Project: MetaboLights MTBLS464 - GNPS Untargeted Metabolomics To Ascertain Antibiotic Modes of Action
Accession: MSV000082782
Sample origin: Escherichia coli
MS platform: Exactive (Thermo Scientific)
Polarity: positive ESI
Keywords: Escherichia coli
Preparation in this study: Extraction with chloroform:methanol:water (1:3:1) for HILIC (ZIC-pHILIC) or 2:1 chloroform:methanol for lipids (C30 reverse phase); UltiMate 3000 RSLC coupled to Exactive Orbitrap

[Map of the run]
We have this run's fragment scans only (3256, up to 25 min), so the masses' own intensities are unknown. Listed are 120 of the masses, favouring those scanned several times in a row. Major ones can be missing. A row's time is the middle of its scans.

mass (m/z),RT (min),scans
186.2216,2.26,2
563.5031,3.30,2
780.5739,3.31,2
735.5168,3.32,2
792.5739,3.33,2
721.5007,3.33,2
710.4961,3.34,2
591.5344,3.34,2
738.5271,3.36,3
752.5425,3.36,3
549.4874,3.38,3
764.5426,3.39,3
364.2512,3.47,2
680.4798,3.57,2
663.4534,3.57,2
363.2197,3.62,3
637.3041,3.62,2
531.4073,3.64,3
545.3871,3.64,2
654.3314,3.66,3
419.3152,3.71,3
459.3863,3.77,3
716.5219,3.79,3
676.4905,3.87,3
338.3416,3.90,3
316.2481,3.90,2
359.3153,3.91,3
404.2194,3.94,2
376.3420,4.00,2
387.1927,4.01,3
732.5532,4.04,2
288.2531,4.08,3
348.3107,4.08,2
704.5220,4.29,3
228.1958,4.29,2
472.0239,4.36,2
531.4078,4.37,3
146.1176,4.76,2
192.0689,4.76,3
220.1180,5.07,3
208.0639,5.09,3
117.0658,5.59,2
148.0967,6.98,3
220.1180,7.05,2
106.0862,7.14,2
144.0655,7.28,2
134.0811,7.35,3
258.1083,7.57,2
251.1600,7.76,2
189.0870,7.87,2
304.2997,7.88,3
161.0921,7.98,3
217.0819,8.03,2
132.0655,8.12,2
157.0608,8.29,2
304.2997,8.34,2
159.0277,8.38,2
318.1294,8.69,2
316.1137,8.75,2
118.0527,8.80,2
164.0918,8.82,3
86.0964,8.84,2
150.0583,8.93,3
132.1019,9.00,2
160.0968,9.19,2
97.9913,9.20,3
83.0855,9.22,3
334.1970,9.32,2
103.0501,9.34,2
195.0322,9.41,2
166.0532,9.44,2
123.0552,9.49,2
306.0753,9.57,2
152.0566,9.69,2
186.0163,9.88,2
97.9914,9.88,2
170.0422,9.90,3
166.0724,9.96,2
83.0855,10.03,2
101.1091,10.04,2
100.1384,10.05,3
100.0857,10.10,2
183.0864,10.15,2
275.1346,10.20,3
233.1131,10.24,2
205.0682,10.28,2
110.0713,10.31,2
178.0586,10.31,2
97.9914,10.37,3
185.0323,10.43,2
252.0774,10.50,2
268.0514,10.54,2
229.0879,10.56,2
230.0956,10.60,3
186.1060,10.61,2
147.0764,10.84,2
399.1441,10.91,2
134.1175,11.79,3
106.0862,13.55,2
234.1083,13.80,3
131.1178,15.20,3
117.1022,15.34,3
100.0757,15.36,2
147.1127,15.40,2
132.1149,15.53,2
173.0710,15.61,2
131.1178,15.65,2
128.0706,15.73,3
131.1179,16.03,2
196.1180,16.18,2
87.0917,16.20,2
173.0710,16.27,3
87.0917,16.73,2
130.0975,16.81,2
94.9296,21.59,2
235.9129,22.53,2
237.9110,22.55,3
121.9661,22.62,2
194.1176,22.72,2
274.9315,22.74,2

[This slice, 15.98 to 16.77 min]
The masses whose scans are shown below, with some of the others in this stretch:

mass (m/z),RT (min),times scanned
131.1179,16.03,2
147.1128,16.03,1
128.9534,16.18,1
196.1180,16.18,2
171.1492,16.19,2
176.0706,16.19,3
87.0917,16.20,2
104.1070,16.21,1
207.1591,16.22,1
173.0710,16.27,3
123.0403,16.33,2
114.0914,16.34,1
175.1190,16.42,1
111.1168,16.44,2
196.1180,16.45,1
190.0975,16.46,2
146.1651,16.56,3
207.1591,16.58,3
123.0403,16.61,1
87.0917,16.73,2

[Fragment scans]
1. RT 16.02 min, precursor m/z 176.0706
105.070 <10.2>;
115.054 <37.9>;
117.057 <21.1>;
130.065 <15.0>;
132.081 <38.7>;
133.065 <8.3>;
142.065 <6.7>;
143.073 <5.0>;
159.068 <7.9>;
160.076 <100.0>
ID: The ion is C10H10NO2+. (p = 0.99).
Peak assignments: 133.065 C9H9O+ (loss of HNCO) | 132.081 C9H10N+ (loss of CO2) | 130.065 C9H8N+ (loss of CH2O2) | 117.057 C8H7N+• | 115.054 C9H7+ (loss of CH3NO2) | 105.070 C8H9+ (loss of C2HNO2)

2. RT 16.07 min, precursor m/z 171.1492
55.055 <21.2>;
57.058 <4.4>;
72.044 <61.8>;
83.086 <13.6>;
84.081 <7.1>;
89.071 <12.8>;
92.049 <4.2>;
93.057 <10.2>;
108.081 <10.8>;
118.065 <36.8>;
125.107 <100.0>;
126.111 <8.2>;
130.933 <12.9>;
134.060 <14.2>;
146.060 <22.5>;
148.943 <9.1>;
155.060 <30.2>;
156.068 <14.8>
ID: Likely formula C9H18N2O ([M+H]+, ion C9H19N2O+). (p = 0.88).
Peak assignments: 125.107 C7H13N2+ (loss of C2H6O) | 108.081 C7H10N+ | 93.057 C6H7N+• | 92.049 C6H6N+ | 89.071 C3H9N2O+ (loss of C6H10) | 84.081 C5H10N+ (loss of C4H9NO) | 83.086 C6H11+ (loss of C3H8N2O) | 72.044 C3H6NO+ (loss of C6H13N) | 55.055 C4H7+

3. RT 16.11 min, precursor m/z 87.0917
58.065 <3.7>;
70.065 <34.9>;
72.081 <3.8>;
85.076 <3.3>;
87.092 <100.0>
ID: Likely formula C4H10N2 ([M+H]+, ion C4H11N2+). (p = 0.93).
Candidates for C4H10N2 [M+H]+, with the chance of each: Piperazine, C1CNCCN1: 0.39 | pyrrolidin-3-amine, NC1CCNC1: 0.04 | something else: 0.57
Peak assignments: 87.092 precursor | 70.065 C4H8N+ (loss of NH3) | 58.065 C3H8N+ (loss of CH3N)

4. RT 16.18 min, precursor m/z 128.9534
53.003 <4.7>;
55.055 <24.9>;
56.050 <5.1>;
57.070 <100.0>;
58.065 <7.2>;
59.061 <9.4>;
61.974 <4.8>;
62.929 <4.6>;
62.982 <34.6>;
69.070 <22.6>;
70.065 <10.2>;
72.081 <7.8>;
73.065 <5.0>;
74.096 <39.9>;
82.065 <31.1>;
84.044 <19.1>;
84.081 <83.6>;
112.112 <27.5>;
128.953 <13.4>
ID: No formula scored well. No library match.

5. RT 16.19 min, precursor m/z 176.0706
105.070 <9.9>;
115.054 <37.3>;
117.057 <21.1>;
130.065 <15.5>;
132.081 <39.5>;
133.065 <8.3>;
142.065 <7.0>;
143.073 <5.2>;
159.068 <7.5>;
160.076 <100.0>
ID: The ion is C10H10NO2+. (p = 0.99).
Peak assignments: 133.065 C9H9O+ (loss of HNCO) | 132.081 C9H10N+ (loss of CO2) | 130.065 C9H8N+ (loss of CH2O2) | 117.057 C8H7N+• | 115.054 C9H7+ (loss of CH3NO2) | 105.070 C8H9+ (loss of C2HNO2)

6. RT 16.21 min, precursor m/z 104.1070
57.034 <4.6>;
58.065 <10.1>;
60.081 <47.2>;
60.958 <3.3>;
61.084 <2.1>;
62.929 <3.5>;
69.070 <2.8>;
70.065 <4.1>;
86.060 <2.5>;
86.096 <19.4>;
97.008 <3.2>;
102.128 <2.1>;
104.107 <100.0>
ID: The ion is C5H14NO+. (p = 1.00). Likely class: Organonitrogen compounds.
Peak assignments: 104.107 precursor | 86.096 C5H12N+ (loss of H2O) | 70.065 C4H8N+ | 69.070 C5H9+ (loss of H2O + NH3) | 60.081 C3H10N+ (loss of C2H4O) | 58.065 C3H8N+ (loss of C2H6O) | 57.034 C3H5O+

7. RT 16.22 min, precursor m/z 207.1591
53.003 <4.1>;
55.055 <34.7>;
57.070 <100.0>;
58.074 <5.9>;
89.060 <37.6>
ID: Tentatively Triethylene glycol monobutyl ether, CCCCOCCOCCOCCO (C10H22O4, [M+H]+). (p = 0.58). Likely class: Organooxygen compounds.
Candidates for C10H22O4 [M+H]+, with the chance of each: Triethylene glycol monobutyl ether, CCCCOCCOCCOCCO: 0.58 | something else: 0.42
Peak assignments: 89.060 C4H9O2+ | 57.070 C4H9+ | 55.055 C4H7+ | 53.003 C3HO+

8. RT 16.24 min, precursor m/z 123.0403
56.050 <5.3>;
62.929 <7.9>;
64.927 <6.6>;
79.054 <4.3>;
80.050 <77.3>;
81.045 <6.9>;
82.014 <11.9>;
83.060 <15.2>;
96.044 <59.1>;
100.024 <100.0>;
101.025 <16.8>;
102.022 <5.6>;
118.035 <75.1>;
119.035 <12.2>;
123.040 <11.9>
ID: Fragments with one fitting formula: 56.050 C3H6N+. No formula scored well. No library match.

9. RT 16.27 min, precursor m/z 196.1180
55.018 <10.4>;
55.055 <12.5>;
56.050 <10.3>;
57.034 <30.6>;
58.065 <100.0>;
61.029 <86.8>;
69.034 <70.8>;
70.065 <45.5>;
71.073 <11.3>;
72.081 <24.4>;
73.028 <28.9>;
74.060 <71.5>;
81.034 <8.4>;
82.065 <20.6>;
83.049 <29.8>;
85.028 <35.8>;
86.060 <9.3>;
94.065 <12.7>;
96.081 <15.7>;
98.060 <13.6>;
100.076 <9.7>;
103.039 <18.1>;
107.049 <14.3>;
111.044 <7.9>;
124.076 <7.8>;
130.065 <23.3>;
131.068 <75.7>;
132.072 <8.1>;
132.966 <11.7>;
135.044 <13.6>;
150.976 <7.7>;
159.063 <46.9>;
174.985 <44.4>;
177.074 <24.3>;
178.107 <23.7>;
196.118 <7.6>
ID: Tentatively meglumine, CNCC(O)C(O)C(O)C(O)CO (C7H17NO5, [M+H]+). (p = 0.54).
Candidates for C7H17NO5 [M+H]+, with the chance of each: meglumine, CNCC(O)C(O)C(O)C(O)CO: 0.54 | 6-(methylamino)hexane-1,2,3,4,6-pentol, CNC(O)CC(O)C(O)C(O)CO: 0.04 | something else: 0.42
Peak assignments: 196.118 precursor | 178.107 C7H16NO4+ (loss of H2O) | 124.076 C7H10NO+ | 111.044 C6H7O2+ | 107.049 C7H7O+ | 103.039 C4H7O3+ | 100.076 C5H10NO+ | 98.060 C5H8NO+ | 96.081 C6H10N+ | 94.065 C6H8N+ | 86.060 C4H8NO+ | 85.028 C4H5O2+ | 83.049 C5H7O+ | 82.065 C5H8N+ | 81.034 C5H5O+ | 74.060 C3H8NO+ | 73.028 C3H5O2+ | 72.081 C4H10N+ | 70.065 C4H8N+ | 69.034 C4H5O+ | 61.029 C2H5O2+ | 58.065 C3H8N+ | 57.034 C3H5O+ | 56.050 C3H6N+ | 55.055 C4H7+ | 55.018 C3H3O+

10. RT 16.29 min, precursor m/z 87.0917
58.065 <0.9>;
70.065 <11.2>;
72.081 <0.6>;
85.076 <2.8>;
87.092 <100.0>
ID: Likely Piperazine, C1CNCCN1 (C4H10N2, [M+H]+). (p = 0.70).
Candidates for C4H10N2 [M+H]+, with the chance of each: Piperazine, C1CNCCN1: 0.70 | Diazinane, C1CCNNC1: 0.03 | something else: 0.27
Peak assignments: 87.092 precursor | 70.065 C4H8N+ (loss of NH3) | 58.065 C3H8N+ (loss of CH3N)

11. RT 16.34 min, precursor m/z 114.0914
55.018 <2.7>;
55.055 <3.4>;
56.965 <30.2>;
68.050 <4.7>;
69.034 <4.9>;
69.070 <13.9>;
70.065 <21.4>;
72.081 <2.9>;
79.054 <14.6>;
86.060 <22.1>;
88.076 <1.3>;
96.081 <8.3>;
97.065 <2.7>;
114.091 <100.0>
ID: The ion is C6H12NO+. (p = 1.00).
Candidates for C6H13NO2 [M+H-H2O]+, with the chance of each: Aminocaproic acid, NCCCCCC(=O)O: 0.12 | 5-amino-3-methylpentanoic acid, CC(CCN)CC(=O)O: 0.03 | something else: 0.85
Peak assignments: 114.091 precursor | 97.065 C6H9O+ (loss of NH3) | 96.081 C6H10N+ (loss of H2O) | 88.076 C4H10NO+ (loss of C2H2) | 86.060 C4H8NO+ (loss of C2H4) | 79.054 C6H7+ (loss of H2O + NH3) | 72.081 C4H10N+ (loss of C2H2O) | 70.065 C4H8N+ (loss of C2H4O) | 69.070 C5H9+ (loss of CH3NO) | 69.034 C4H5O+ (loss of C2H7N) | 68.050 C4H6N+ (loss of C2H6O) | 55.055 C4H7+ (loss of C2H5NO) | 55.018 C3H3O+ (loss of C3H9N)

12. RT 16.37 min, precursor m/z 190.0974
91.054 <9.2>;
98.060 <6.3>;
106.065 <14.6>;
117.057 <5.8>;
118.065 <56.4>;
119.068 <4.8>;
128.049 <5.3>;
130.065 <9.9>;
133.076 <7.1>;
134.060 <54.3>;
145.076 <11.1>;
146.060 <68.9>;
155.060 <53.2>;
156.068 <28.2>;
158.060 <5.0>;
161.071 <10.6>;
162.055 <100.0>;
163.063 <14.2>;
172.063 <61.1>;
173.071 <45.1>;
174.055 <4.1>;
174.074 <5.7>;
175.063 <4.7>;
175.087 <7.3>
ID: Best ion formula, uncertain: C10H12N3O+. (p = 0.89).
Peak assignments: 173.071 C10H9N2O+ (loss of NH3) | 172.063 C10H8N2O+• | 161.071 C9H9N2O+ (loss of CH3N) | 156.068 C10H8N2+• | 155.060 C10H7N2+ (loss of H2O + NH3) | 146.060 C9H8NO+ (loss of CH4N2) | 145.076 C9H9N2+ (loss of CH3NO) | 134.060 C8H8NO+ (loss of C2H4N2) | 133.076 C8H9N2+ (loss of C2H3NO) | 130.065 C9H8N+ (loss of CH4N2O) | 128.049 C9H6N+ (loss of CH6N2O) | 118.065 C8H8N+ (loss of C2H4N2O) | 106.065 C7H8N+ (loss of C3H4N2O) | 98.060 C5H8NO+ (loss of C5H4N2) | 91.054 C7H7+ (loss of C3H5N3O)

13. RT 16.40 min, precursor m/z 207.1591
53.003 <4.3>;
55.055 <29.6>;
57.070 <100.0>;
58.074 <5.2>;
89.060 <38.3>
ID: Tentatively Triethylene glycol monobutyl ether, CCCCOCCOCCOCCO (C10H22O4, [M+H]+). (p = 0.58). Likely class: Organooxygen compounds.
Candidates for C10H22O4 [M+H]+, with the chance of each: Triethylene glycol monobutyl ether, CCCCOCCOCCOCCO: 0.58 | something else: 0.42
Peak assignments: 89.060 C4H9O2+ | 57.070 C4H9+ | 55.055 C4H7+ | 53.003 C3HO+

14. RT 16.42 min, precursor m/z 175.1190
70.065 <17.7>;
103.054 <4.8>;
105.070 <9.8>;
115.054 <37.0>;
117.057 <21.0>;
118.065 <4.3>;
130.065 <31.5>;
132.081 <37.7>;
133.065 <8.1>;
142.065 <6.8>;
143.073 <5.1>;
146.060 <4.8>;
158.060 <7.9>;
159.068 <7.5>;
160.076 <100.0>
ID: Fragments with one fitting formula: 70.065 C4H8N+. Possible markers: 70.065 (proline immonium). No formula scored well. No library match.

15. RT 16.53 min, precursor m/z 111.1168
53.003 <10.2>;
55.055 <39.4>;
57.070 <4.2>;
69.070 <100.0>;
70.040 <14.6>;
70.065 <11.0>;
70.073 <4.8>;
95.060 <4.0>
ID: Mass differences fit C3H6 to 69.070, C4H8 to 55.055. Fragments with one fitting formula: 69.070 C5H9+, 55.055 C4H7+. No formula scored well. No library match.

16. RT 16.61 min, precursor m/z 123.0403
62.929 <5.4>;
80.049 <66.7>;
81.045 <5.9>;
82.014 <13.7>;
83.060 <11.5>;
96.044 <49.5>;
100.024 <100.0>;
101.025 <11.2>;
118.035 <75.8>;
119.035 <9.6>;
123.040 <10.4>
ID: No formula scored well. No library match.

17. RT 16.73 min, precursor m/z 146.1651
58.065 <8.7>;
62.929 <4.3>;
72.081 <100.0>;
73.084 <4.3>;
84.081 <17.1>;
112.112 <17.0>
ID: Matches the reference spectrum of spermidine. Formula C7H19N3, ion [M+H]+, structure NCCCCNCCCN. Compound class: Organonitrogen compounds.
Peak assignments: 72.081 C4H10N+ (*CCCCN) | 58.065 C3H8N+ (loss of C4H12N2)

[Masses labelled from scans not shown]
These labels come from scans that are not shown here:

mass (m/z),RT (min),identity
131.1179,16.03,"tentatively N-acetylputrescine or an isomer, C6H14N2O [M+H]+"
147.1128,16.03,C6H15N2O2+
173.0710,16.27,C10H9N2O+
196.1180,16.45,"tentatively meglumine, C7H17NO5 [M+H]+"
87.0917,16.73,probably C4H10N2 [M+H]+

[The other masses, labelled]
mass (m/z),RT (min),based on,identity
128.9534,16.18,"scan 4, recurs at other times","unlabelled (perhaps background, or a peak's tail)"
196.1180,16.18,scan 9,"tentatively meglumine, C7H17NO5 [M+H]+"
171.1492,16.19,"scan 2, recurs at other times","probably C9H18N2O [M+H]+ (perhaps background, or a peak's tail)"
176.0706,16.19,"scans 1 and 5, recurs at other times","C10H10NO2+ (perhaps background, or a peak's tail)"
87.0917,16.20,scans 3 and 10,"likely Piperazine, C4H10N2 [M+H]+"
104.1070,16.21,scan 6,C5H14NO+
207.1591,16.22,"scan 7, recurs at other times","tentatively Triethylene glycol monobutyl ether, C10H22O4 [M+H]+, usually a lab contaminant (perhaps background, or a peak's tail)"
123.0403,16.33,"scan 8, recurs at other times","unlabelled (perhaps background, or a peak's tail)"
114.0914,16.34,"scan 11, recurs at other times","C6H12NO+ (perhaps background, or a peak's tail)"
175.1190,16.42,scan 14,unlabelled
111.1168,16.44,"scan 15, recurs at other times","unlabelled (perhaps background, or a peak's tail)"
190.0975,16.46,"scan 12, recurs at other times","tentatively C10H12N3O+ (perhaps background, or a peak's tail)"
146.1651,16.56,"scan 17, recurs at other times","putatively spermidine, C7H19N3 [M+H]+ (perhaps background, or a peak's tail)"
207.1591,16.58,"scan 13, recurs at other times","tentatively Triethylene glycol monobutyl ether, C10H22O4 [M+H]+, usually a lab contaminant (perhaps background, or a peak's tail)"
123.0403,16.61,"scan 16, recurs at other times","unlabelled (perhaps background, or a peak's tail)"